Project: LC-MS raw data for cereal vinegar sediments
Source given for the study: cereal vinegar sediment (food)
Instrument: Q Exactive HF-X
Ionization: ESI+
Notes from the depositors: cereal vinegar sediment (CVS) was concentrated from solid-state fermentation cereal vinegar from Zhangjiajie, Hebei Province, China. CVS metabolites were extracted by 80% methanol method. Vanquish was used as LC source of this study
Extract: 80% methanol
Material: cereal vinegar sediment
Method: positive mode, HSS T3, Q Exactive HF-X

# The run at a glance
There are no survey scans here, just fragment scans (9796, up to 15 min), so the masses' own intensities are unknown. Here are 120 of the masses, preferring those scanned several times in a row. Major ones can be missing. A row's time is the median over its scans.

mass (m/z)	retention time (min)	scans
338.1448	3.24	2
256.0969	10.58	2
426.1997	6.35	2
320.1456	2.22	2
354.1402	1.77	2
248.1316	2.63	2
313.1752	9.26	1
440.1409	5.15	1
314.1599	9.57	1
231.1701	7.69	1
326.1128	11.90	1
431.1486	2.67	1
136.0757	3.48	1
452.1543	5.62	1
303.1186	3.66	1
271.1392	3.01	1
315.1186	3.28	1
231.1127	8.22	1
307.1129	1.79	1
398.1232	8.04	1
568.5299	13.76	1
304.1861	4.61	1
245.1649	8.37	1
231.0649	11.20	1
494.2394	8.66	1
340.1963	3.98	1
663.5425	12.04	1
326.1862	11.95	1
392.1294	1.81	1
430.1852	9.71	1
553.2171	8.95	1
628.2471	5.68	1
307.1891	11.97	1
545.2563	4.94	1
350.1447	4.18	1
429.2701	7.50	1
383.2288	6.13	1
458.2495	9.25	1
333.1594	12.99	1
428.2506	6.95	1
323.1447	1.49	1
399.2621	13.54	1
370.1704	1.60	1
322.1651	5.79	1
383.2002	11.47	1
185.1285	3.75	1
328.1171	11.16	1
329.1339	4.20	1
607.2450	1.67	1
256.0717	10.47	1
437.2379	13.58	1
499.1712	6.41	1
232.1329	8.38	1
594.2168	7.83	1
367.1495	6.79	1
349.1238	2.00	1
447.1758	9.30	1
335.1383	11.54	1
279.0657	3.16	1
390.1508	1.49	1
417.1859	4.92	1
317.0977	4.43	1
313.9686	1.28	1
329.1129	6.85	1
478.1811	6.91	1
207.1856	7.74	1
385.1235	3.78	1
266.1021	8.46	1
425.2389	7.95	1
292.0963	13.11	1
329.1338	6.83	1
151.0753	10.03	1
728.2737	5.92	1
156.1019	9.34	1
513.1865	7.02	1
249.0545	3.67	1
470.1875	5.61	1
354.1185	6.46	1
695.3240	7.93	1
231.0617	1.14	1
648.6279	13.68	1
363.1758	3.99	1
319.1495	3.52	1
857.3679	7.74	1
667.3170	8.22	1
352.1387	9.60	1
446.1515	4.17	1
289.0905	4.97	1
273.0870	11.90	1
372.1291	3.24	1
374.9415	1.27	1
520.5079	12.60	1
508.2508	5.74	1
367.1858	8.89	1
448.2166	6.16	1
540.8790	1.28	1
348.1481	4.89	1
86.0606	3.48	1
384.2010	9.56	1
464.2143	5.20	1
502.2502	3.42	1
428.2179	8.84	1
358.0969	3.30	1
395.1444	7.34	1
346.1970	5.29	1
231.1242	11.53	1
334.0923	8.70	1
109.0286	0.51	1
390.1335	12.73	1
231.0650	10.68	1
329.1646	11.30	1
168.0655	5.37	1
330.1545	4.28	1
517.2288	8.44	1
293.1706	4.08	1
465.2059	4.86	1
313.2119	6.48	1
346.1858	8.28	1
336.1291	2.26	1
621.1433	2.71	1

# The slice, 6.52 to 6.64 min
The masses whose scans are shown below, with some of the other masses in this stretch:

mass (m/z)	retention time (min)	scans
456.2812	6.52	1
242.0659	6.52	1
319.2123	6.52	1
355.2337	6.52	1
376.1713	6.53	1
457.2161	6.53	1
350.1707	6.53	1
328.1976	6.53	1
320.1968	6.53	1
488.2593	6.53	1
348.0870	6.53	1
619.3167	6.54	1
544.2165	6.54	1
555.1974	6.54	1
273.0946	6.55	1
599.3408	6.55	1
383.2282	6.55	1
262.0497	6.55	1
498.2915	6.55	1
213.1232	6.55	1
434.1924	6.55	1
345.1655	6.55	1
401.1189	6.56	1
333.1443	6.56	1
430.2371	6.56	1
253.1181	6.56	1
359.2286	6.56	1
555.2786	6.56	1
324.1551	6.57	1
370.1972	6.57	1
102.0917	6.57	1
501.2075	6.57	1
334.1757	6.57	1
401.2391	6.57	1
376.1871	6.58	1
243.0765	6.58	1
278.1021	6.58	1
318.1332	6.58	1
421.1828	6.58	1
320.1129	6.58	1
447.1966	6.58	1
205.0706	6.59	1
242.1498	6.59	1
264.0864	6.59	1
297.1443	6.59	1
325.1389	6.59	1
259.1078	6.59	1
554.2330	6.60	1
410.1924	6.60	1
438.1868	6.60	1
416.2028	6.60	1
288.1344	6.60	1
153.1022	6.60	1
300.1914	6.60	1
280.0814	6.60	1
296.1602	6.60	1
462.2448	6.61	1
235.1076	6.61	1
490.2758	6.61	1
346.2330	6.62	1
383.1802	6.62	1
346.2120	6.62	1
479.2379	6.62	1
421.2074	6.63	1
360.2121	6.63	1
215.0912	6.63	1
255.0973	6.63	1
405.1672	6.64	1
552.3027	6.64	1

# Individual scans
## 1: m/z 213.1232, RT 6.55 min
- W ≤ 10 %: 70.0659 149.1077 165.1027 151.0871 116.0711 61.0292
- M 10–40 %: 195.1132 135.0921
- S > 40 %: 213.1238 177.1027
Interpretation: The ion is C10H17N2O3+. Confidence 1.00. Likely class: Diazines. Possibly formed in the source.
Annotated peaks: 213.1238 = C10H17N2O3+ (precursor); 195.1132 = C10H15N2O2+ (H2O lost); 177.1027 = C10H13N2O+ (2 H2O lost); 165.1027 = C9H13N2O+ (CH4O2 lost); 151.0871 = C8H11N2O+ (C2H6O2 lost); 149.1077 = C9H13N2+ (CH2O2 + H2O lost); 135.0921 = C8H11N2+ (C2H6O3 lost); 116.0711 = C5H10NO2+ (C5H7NO lost); 70.0659 = C4H8N+; 61.0292 = C2H5O2+

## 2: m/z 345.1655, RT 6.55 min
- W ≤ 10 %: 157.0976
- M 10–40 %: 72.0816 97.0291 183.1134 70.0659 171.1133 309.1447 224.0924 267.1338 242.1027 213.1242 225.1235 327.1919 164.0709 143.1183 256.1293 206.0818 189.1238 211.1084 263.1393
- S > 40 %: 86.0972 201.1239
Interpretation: The ion is C15H25N2O7+. Confidence 0.97.
Annotated peaks: 309.1447 = C15H21N2O5+ (2 H2O lost); 263.1393 = C14H19N2O3+; 242.1027 = C11H16NO5+; 225.1235 = C11H17N2O3+; 224.0924 = C11H14NO4+; 213.1242 = C10H17N2O3+; 211.1084 = C10H15N2O3+; 201.1239 = C9H17N2O3+; 189.1238 = C8H17N2O3+; 183.1134 = C9H15N2O2+; 171.1133 = C8H15N2O2+; 164.0709 = C9H10NO2+; 157.0976 = C7H13N2O2+; 143.1183 = C7H15N2O+; 97.0291 = C5H5O2+; 86.0972 = C5H12N+; 72.0816 = C4H10N+; 70.0659 = C4H8N+

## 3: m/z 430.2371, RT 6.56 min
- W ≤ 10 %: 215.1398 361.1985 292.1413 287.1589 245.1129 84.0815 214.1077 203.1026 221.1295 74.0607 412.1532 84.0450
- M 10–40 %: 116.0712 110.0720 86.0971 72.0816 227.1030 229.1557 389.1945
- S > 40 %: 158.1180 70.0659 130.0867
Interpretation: Ranked ion formulas (unconfirmed): C20H36N3O5S+, score 0.27. By mass alone: 158.1180 C8H16NO2+, 130.0867 C6H12NO2+, 116.0712 C5H10NO2+, 110.0720 C5H8N3+, 86.0971 C5H12N+, 84.0815 C5H10N+, 74.0607 C3H8NO+, 72.0816 C4H10N+, 70.0659 C4H8N+. Commonly read as 110.0720 (histidine immonium), 70.0659 (proline immonium), though other structures fit.

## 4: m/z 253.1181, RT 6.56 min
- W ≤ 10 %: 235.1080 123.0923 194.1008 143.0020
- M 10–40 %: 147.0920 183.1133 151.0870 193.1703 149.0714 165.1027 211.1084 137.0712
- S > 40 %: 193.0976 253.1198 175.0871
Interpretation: The ion is C12H17N2O4+. Confidence 0.99.
Annotated peaks: 253.1198 = C12H17N2O4+ (precursor); 235.1080 = C12H15N2O3+ (H2O lost); 211.1084 = C10H15N2O3+ (C2H2O lost); 193.0976 = C10H13N2O2+ (C2H4O2 lost); 183.1133 = C9H15N2O2+ (C3H2O2 lost); 175.0871 = C10H11N2O+ (C2H6O3 lost); 165.1027 = C9H13N2O+ (C3H4O3 lost); 151.0870 = C8H11N2O+; 149.0714 = C8H9N2O+; 147.0920 = C9H11N2+; 137.0712 = C7H9N2O+; 123.0923 = C7H11N2+

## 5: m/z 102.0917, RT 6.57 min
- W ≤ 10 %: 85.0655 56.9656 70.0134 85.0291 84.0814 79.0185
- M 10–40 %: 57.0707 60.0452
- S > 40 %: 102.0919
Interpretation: The ion is C5H12NO+. Confidence 1.00.
Annotated peaks: 102.0919 = C5H12NO+ (precursor); 85.0655 = C5H9O+ (NH3 lost); 84.0814 = C5H10N+ (H2O lost); 60.0452 = C2H6NO+ (C3H6 lost); 57.0707 = C4H9+ (CH3NO lost)

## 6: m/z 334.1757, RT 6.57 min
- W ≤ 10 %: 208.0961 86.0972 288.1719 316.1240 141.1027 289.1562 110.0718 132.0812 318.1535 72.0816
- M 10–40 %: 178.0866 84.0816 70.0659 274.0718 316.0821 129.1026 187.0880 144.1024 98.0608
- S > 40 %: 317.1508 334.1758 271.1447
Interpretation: Best ion formula, uncertain: C17H24N3O4+. Confidence 0.84.
Annotated peaks: 334.1758 = C17H24N3O4+ (precursor); 317.1508 = C17H21N2O4+ (NH3 lost); 289.1562 = C16H21N2O3+ (CH3NO lost); 288.1719 = C16H22N3O2+ (CH2O2 lost); 271.1447 = C16H19N2O2+ (CH5NO2 lost); 187.0880 = C11H11N2O+; 178.0866 = C10H12NO2+; 144.1024 = C7H14NO2+; 141.1027 = C7H13N2O+; 132.0812 = C9H10N+; 129.1026 = C6H13N2O+; 110.0718 = C5H8N3+; 98.0608 = C5H8NO+; 86.0972 = C5H12N+; 84.0816 = C5H10N+; 72.0816 = C4H10N+; 70.0659 = C4H8N+

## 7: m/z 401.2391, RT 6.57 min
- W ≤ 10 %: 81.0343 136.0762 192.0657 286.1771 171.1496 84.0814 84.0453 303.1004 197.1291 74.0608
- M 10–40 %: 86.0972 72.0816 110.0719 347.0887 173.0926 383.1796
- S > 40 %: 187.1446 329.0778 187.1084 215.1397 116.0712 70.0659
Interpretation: Ion C18H33N4O6+, likely [M+H]+ of C18H32N4O6; structure open. Confidence 1.00.
Annotated peaks: 286.1771 = C13H24N3O4+; 215.1397 = C10H19N2O3+; 197.1291 = C10H17N2O2+; 192.0657 = C10H10NO3+; 187.1446 = C9H19N2O2+; 187.1084 = C8H15N2O3+; 173.0926 = C7H13N2O3+; 171.1496 = C9H19N2O+; 136.0762 = C8H10NO+; 116.0712 = C5H10NO2+; 110.0719 = C5H8N3+; 86.0972 = C5H12N+; 84.0814 = C5H10N+; 84.0453 = C4H6NO+; 81.0343 = C5H5O+; 74.0608 = C3H8NO+; 72.0816 = C4H10N+; 70.0659 = C4H8N+

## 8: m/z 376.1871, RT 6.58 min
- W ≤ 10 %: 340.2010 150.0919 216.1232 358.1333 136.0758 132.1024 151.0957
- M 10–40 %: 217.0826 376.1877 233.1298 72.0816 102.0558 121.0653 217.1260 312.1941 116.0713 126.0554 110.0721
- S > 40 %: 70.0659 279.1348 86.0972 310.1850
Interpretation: Ion C19H26N3O5+, likely [M+H]+ of C19H25N3O5; structure open. Confidence 0.99.
Annotated peaks: 376.1877 = C19H26N3O5+ (precursor); 279.1348 = C14H19N2O4+ (C5H7NO lost); 233.1298 = C13H17N2O2+; 217.0826 = C8H13N2O5+; 216.1232 = C10H18NO4+; 150.0919 = C9H12NO+; 136.0758 = C8H10NO+; 132.1024 = C6H14NO2+; 126.0554 = C6H8NO2+; 121.0653 = C8H9O+; 116.0713 = C5H10NO2+; 110.0721 = C5H8N3+; 102.0558 = C4H8NO2+; 86.0972 = C5H12N+; 72.0816 = C4H10N+; 70.0659 = C4H8N+

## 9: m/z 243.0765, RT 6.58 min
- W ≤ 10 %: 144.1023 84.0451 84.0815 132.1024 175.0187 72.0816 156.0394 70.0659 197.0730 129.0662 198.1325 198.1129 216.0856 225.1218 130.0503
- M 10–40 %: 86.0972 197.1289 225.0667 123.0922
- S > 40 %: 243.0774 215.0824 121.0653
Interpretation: Ion C13H11N2O3+, likely [M+H]+ of C13H10N2O3; structure open.

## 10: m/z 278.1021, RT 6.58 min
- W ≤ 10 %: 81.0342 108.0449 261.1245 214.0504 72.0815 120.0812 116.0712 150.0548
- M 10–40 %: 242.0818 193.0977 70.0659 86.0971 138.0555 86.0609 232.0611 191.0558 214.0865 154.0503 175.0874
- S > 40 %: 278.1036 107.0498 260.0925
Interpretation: The ion is C14H16NO5+. Confidence 0.98.
Annotated peaks: 278.1036 = C14H16NO5+ (precursor); 260.0925 = C14H14NO4+ (H2O lost); 242.0818 = C14H12NO3+ (2 H2O lost); 232.0611 = C12H10NO4+ (C2H6O lost); 214.0865 = C13H12NO2+ (CH2O2 + H2O lost); 214.0504 = C12H8NO3+; 154.0503 = C7H8NO3+; 150.0548 = C8H8NO2+; 138.0555 = C7H8NO2+; 120.0812 = C8H10N+; 116.0712 = C5H10NO2+; 108.0449 = C6H6NO+; 107.0498 = C7H7O+; 86.0609 = C4H8NO+; 81.0342 = C5H5O+; 72.0815 = C4H10N+; 70.0659 = C4H8N+

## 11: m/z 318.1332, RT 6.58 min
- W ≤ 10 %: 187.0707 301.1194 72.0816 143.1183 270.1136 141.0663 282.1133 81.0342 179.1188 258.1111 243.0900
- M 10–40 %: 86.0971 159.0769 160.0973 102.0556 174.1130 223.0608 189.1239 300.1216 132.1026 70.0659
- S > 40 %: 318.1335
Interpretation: Best ion formula, uncertain: C17H20NO5+. Confidence 0.56.
Annotated peaks: 318.1335 = C17H20NO5+ (precursor); 282.1133 = C17H16NO3+ (2 H2O lost); 270.1136 = C16H16NO3+ (CH4O2 lost); 243.0900 = C14H13NO3+•; 223.0608 = C11H11O5+ (C6H9N lost); 160.0973 = C7H14NO3+; 132.1026 = C6H14NO2+; 102.0556 = C4H8NO2+; 86.0971 = C5H12N+; 81.0342 = C5H5O+; 72.0816 = C4H10N+; 70.0659 = C4H8N+

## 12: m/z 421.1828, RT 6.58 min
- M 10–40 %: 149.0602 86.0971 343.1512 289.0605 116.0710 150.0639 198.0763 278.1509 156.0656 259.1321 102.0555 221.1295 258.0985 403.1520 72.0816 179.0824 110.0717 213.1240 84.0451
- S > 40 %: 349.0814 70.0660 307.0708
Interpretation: Neutral losses: C6H10O5 to 259.1321. By mass alone: 116.0710 C5H10NO2+, 110.0717 C5H8N3+, 102.0555 C4H8NO2+, 86.0971 C5H12N+, 84.0451 C4H6NO+, 72.0816 C4H10N+, 70.0660 C4H8N+. Commonly read as 110.0717 (histidine immonium), 86.0971 (leucine or isoleucine immonium), 84.0451 (glutamate or glutamine fragment), though other structures fit.

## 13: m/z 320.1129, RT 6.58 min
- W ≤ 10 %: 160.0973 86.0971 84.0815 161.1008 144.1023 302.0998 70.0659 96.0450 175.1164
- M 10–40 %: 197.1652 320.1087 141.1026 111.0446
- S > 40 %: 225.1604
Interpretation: Best ion formula, uncertain: C16H18NO6+.

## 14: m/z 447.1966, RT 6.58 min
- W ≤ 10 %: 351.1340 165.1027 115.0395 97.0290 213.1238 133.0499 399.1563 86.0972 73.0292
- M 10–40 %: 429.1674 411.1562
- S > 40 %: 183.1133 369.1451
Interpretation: By mass alone: 165.1027 C9H13N2O+, 115.0395 C5H7O3+, 97.0290 C5H5O2+, 86.0972 C5H12N+.

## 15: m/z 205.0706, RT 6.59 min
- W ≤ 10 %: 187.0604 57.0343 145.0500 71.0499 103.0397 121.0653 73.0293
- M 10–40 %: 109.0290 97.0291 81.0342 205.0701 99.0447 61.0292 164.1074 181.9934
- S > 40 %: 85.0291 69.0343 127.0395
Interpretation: The ion is C8H13O6+. Confidence 1.00.
Annotated peaks: 205.0701 = C8H13O6+ (precursor); 187.0604 = C8H11O5+ (H2O lost); 145.0500 = C6H9O4+ (C2H4O2 lost); 127.0395 = C6H7O3+ (C2H6O3 lost); 109.0290 = C6H5O2+; 103.0397 = C4H7O3+; 99.0447 = C5H7O2+; 97.0291 = C5H5O2+; 85.0291 = C4H5O2+; 81.0342 = C5H5O+; 73.0293 = C3H5O2+; 71.0499 = C4H7O+; 69.0343 = C4H5O+; 61.0292 = C2H5O2+; 57.0343 = C3H5O+

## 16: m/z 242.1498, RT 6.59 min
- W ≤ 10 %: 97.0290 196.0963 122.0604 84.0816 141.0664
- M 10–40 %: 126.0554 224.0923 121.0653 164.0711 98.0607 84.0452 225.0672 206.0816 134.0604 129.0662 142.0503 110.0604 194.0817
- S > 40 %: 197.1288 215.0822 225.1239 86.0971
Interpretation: The ion is C11H20N3O3+. Confidence 0.97. Likely class: Carboxylic acids and derivatives.
Annotated peaks: 225.1239 = C11H17N2O3+ (NH3 lost); 197.1288 = C10H17N2O2+ (CH3NO lost); 164.0711 = C9H10NO2+; 142.0503 = C6H8NO3+; 141.0664 = C6H9N2O2+; 134.0604 = C8H8NO+; 129.0662 = C5H9N2O2+; 126.0554 = C6H8NO2+; 122.0604 = C7H8NO+; 121.0653 = C8H9O+; 110.0604 = C6H8NO+; 98.0607 = C5H8NO+; 97.0290 = C5H5O2+; 86.0971 = C5H12N+; 84.0816 = C5H10N+; 84.0452 = C4H6NO+

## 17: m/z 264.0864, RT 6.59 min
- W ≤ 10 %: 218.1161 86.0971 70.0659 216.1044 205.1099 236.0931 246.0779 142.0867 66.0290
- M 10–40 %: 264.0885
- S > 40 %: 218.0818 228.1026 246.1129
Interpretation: Best ion formula, uncertain: C13H14NO5+.

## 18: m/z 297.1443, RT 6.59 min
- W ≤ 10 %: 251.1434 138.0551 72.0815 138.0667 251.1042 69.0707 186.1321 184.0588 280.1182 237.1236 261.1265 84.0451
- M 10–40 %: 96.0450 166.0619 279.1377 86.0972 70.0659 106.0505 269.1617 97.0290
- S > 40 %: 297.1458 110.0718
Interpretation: Best ion formula, uncertain: C14H21N2O5+. This scan alone may not settle the call.

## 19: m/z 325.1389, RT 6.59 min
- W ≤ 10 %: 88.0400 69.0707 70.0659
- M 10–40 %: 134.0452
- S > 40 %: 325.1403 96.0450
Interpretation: The ion is C15H21N2O6+. Confidence 1.00. Likely class: Carboxylic acids and derivatives.
Annotated peaks: 325.1403 = C15H21N2O6+ (precursor); 134.0452 = C4H8NO4+; 96.0450 = C5H6NO+; 88.0400 = C3H6NO2+; 70.0659 = C4H8N+; 69.0707 = C5H9+

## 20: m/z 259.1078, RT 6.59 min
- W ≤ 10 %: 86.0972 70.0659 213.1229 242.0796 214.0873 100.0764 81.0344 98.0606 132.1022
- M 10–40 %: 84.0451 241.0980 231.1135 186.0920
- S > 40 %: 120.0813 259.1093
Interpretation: The ion is C14H15N2O3+. Confidence 1.00. Likely class: Carboxylic acids and derivatives.
Annotated peaks: 259.1093 = C14H15N2O3+ (precursor); 241.0980 = C14H13N2O2+ (H2O lost); 231.1135 = C13H15N2O2+ (CO lost); 214.0873 = C13H12NO2+ (CH3NO lost); 186.0920 = C12H12NO+ (C2H3NO2 lost); 120.0813 = C8H10N+; 100.0764 = C5H10NO+; 98.0606 = C5H8NO+; 84.0451 = C4H6NO+; 81.0344 = C5H5O+; 70.0659 = C4H8N+

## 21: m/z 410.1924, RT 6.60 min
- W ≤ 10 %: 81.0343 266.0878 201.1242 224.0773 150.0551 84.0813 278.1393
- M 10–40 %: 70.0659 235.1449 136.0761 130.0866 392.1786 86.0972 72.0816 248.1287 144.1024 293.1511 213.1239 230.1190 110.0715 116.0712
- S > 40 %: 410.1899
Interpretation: Ranked ion formulas (unconfirmed): C19H28N3O7+, score 0.82. If right, neutral C19H27N3O7, [M+H]+. If C19H28N3O7+: fragment formulas: 293.1511 C15H21N2O4+, 278.1393 C15H20NO4+, 248.1287 C14H18NO3+, 235.1449 C13H19N2O2+, 230.1190 C14H16NO2+, 224.0773 C7H14NO7+, 213.1239 C10H17N2O3+, 201.1242 C9H17N2O3+, 150.0551 C8H8NO2+, 144.1024 C7H14NO2+, 136.0761 C8H10NO+, 130.0866 C6H12NO2+, 116.0712 C5H10NO2+, 110.0715 C5H8N3+, 86.0972 C5H12N+, 84.0813 C5H10N+, 81.0343 C5H5O+, 72.0816 C4H10N+, 70.0659 C4H8N+.

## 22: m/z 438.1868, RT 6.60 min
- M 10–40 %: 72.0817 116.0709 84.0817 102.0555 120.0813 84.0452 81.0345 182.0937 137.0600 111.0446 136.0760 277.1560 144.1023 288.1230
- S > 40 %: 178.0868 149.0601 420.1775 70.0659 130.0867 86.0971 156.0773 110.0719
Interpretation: Best ion formula, uncertain: C20H28N3O8+. This ion alone may not settle the call. Confidence 0.57.
Annotated peaks: 420.1775 = C20H26N3O7+ (H2O lost); 277.1560 = C15H21N2O3+; 182.0937 = C8H12N3O2+; 178.0868 = C10H12NO2+; 156.0773 = C6H10N3O2+; 149.0601 = C9H9O2+; 144.1023 = C7H14NO2+; 137.0600 = C8H9O2+; 136.0760 = C8H10NO+; 130.0867 = C6H12NO2+; 120.0813 = C8H10N+; 116.0709 = C5H10NO2+; 111.0446 = C6H7O2+; 110.0719 = C5H8N3+; 102.0555 = C4H8NO2+; 86.0971 = C5H12N+; 84.0817 = C5H10N+; 84.0452 = C4H6NO+; 81.0345 = C5H5O+; 72.0817 = C4H10N+; 70.0659 = C4H8N+

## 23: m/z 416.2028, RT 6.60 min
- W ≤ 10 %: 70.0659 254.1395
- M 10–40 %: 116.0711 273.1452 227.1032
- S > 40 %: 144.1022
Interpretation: Best ion formula, uncertain: C18H30N3O8+. Confidence 0.61.
Annotated peaks: 273.1452 = C12H21N2O5+; 254.1395 = C13H20NO4+; 227.1032 = C10H15N2O4+; 144.1022 = C7H14NO2+; 116.0711 = C5H10NO2+; 70.0659 = C4H8N+

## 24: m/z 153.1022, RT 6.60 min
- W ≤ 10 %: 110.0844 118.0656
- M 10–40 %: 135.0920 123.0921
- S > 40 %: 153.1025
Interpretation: The ion is C8H13N2O+. Confidence 1.00.
Annotated peaks: 153.1025 = C8H13N2O+ (precursor); 135.0920 = C8H11N2+ (H2O lost); 123.0921 = C7H11N2+ (CH2O lost); 118.0656 = C8H8N+ (H2O + NH3 lost)

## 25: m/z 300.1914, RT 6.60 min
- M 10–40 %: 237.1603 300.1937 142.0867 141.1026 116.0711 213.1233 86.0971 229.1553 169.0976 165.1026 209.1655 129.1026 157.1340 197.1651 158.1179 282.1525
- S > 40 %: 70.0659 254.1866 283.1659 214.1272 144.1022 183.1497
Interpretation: Ion C14H26N3O4+, likely [M+H]+ of C14H25N3O4; structure open. Confidence 0.95.
Annotated peaks: 300.1937 = C14H26N3O4+ (precursor); 283.1659 = C14H23N2O4+ (NH3 lost); 254.1866 = C13H24N3O2+ (CH2O2 lost); 237.1603 = C13H21N2O2+ (CH5NO2 lost); 229.1553 = C11H21N2O3+ (C3H5NO lost); 209.1655 = C12H21N2O+ (C2H5NO3 lost); 197.1651 = C11H21N2O+; 183.1497 = C10H19N2O+; 169.0976 = C8H13N2O2+; 165.1026 = C9H13N2O+; 158.1179 = C8H16NO2+; 157.1340 = C8H17N2O+; 144.1022 = C7H14NO2+; 142.0867 = C7H12NO2+; 141.1026 = C7H13N2O+; 129.1026 = C6H13N2O+; 116.0711 = C5H10NO2+; 86.0971 = C5H12N+; 70.0659 = C4H8N+

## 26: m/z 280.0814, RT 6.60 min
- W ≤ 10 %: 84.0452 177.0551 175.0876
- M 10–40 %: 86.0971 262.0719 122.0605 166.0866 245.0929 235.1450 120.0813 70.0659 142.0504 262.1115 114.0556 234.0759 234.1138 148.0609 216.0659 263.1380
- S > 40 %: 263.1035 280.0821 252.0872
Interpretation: Best ion formula, uncertain: C13H14NO6+. The call may need more than this one scan.

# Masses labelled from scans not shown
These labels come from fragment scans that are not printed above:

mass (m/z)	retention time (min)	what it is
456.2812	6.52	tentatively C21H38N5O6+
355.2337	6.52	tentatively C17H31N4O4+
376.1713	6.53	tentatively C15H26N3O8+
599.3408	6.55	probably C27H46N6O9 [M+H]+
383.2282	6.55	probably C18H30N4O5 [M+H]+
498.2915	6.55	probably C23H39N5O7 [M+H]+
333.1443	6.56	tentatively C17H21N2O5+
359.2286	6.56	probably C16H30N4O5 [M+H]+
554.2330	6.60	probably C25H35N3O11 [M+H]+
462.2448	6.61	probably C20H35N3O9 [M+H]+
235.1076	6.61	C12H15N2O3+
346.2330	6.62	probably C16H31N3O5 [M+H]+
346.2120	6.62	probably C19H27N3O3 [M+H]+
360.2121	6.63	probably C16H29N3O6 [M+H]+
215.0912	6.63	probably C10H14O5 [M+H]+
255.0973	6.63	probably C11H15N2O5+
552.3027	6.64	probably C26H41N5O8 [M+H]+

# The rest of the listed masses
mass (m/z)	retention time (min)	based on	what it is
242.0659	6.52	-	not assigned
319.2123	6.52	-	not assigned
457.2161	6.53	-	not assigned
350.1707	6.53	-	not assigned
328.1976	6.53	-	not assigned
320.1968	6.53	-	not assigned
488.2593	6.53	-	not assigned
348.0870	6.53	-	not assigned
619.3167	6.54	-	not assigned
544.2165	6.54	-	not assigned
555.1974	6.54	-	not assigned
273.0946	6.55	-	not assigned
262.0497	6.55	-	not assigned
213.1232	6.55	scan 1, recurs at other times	C10H17N2O3+ (perhaps background, or a peak's tail)
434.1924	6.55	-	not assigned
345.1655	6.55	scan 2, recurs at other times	C15H25N2O7+ (perhaps background, or a peak's tail)
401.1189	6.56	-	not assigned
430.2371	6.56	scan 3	not assigned
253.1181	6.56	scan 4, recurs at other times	C12H17N2O4+ (perhaps background, or a peak's tail)
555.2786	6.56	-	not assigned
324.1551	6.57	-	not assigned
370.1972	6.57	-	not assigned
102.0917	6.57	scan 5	C5H12NO+
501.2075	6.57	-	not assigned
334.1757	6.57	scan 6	tentatively C17H24N3O4+
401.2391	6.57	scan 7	probably C18H32N4O6 [M+H]+
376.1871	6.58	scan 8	probably C19H25N3O5 [M+H]+
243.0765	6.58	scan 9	probably C13H10N2O3 [M+H]+
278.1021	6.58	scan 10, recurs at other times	C14H16NO5+ (perhaps background, or a peak's tail)
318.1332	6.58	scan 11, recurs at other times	tentatively C17H20NO5+ (perhaps background, or a peak's tail)
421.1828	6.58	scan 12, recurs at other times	not assigned (perhaps background, or a peak's tail)
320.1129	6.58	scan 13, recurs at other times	tentatively C16H18NO6+ (perhaps background, or a peak's tail)
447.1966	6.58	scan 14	not assigned
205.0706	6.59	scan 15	C8H13O6+
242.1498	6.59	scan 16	C11H20N3O3+
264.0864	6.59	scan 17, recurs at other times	tentatively C13H14NO5+ (perhaps background, or a peak's tail)
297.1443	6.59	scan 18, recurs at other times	tentatively C14H21N2O5+ (perhaps background, or a peak's tail)
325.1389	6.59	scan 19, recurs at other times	C15H21N2O6+ (perhaps background, or a peak's tail)
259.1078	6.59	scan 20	C14H15N2O3+
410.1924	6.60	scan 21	not assigned
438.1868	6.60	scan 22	tentatively C20H28N3O8+
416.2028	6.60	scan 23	tentatively C18H30N3O8+
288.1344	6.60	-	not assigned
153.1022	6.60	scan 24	C8H13N2O+
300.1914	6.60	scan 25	probably C14H25N3O4 [M+H]+
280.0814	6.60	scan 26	tentatively C13H14NO6+
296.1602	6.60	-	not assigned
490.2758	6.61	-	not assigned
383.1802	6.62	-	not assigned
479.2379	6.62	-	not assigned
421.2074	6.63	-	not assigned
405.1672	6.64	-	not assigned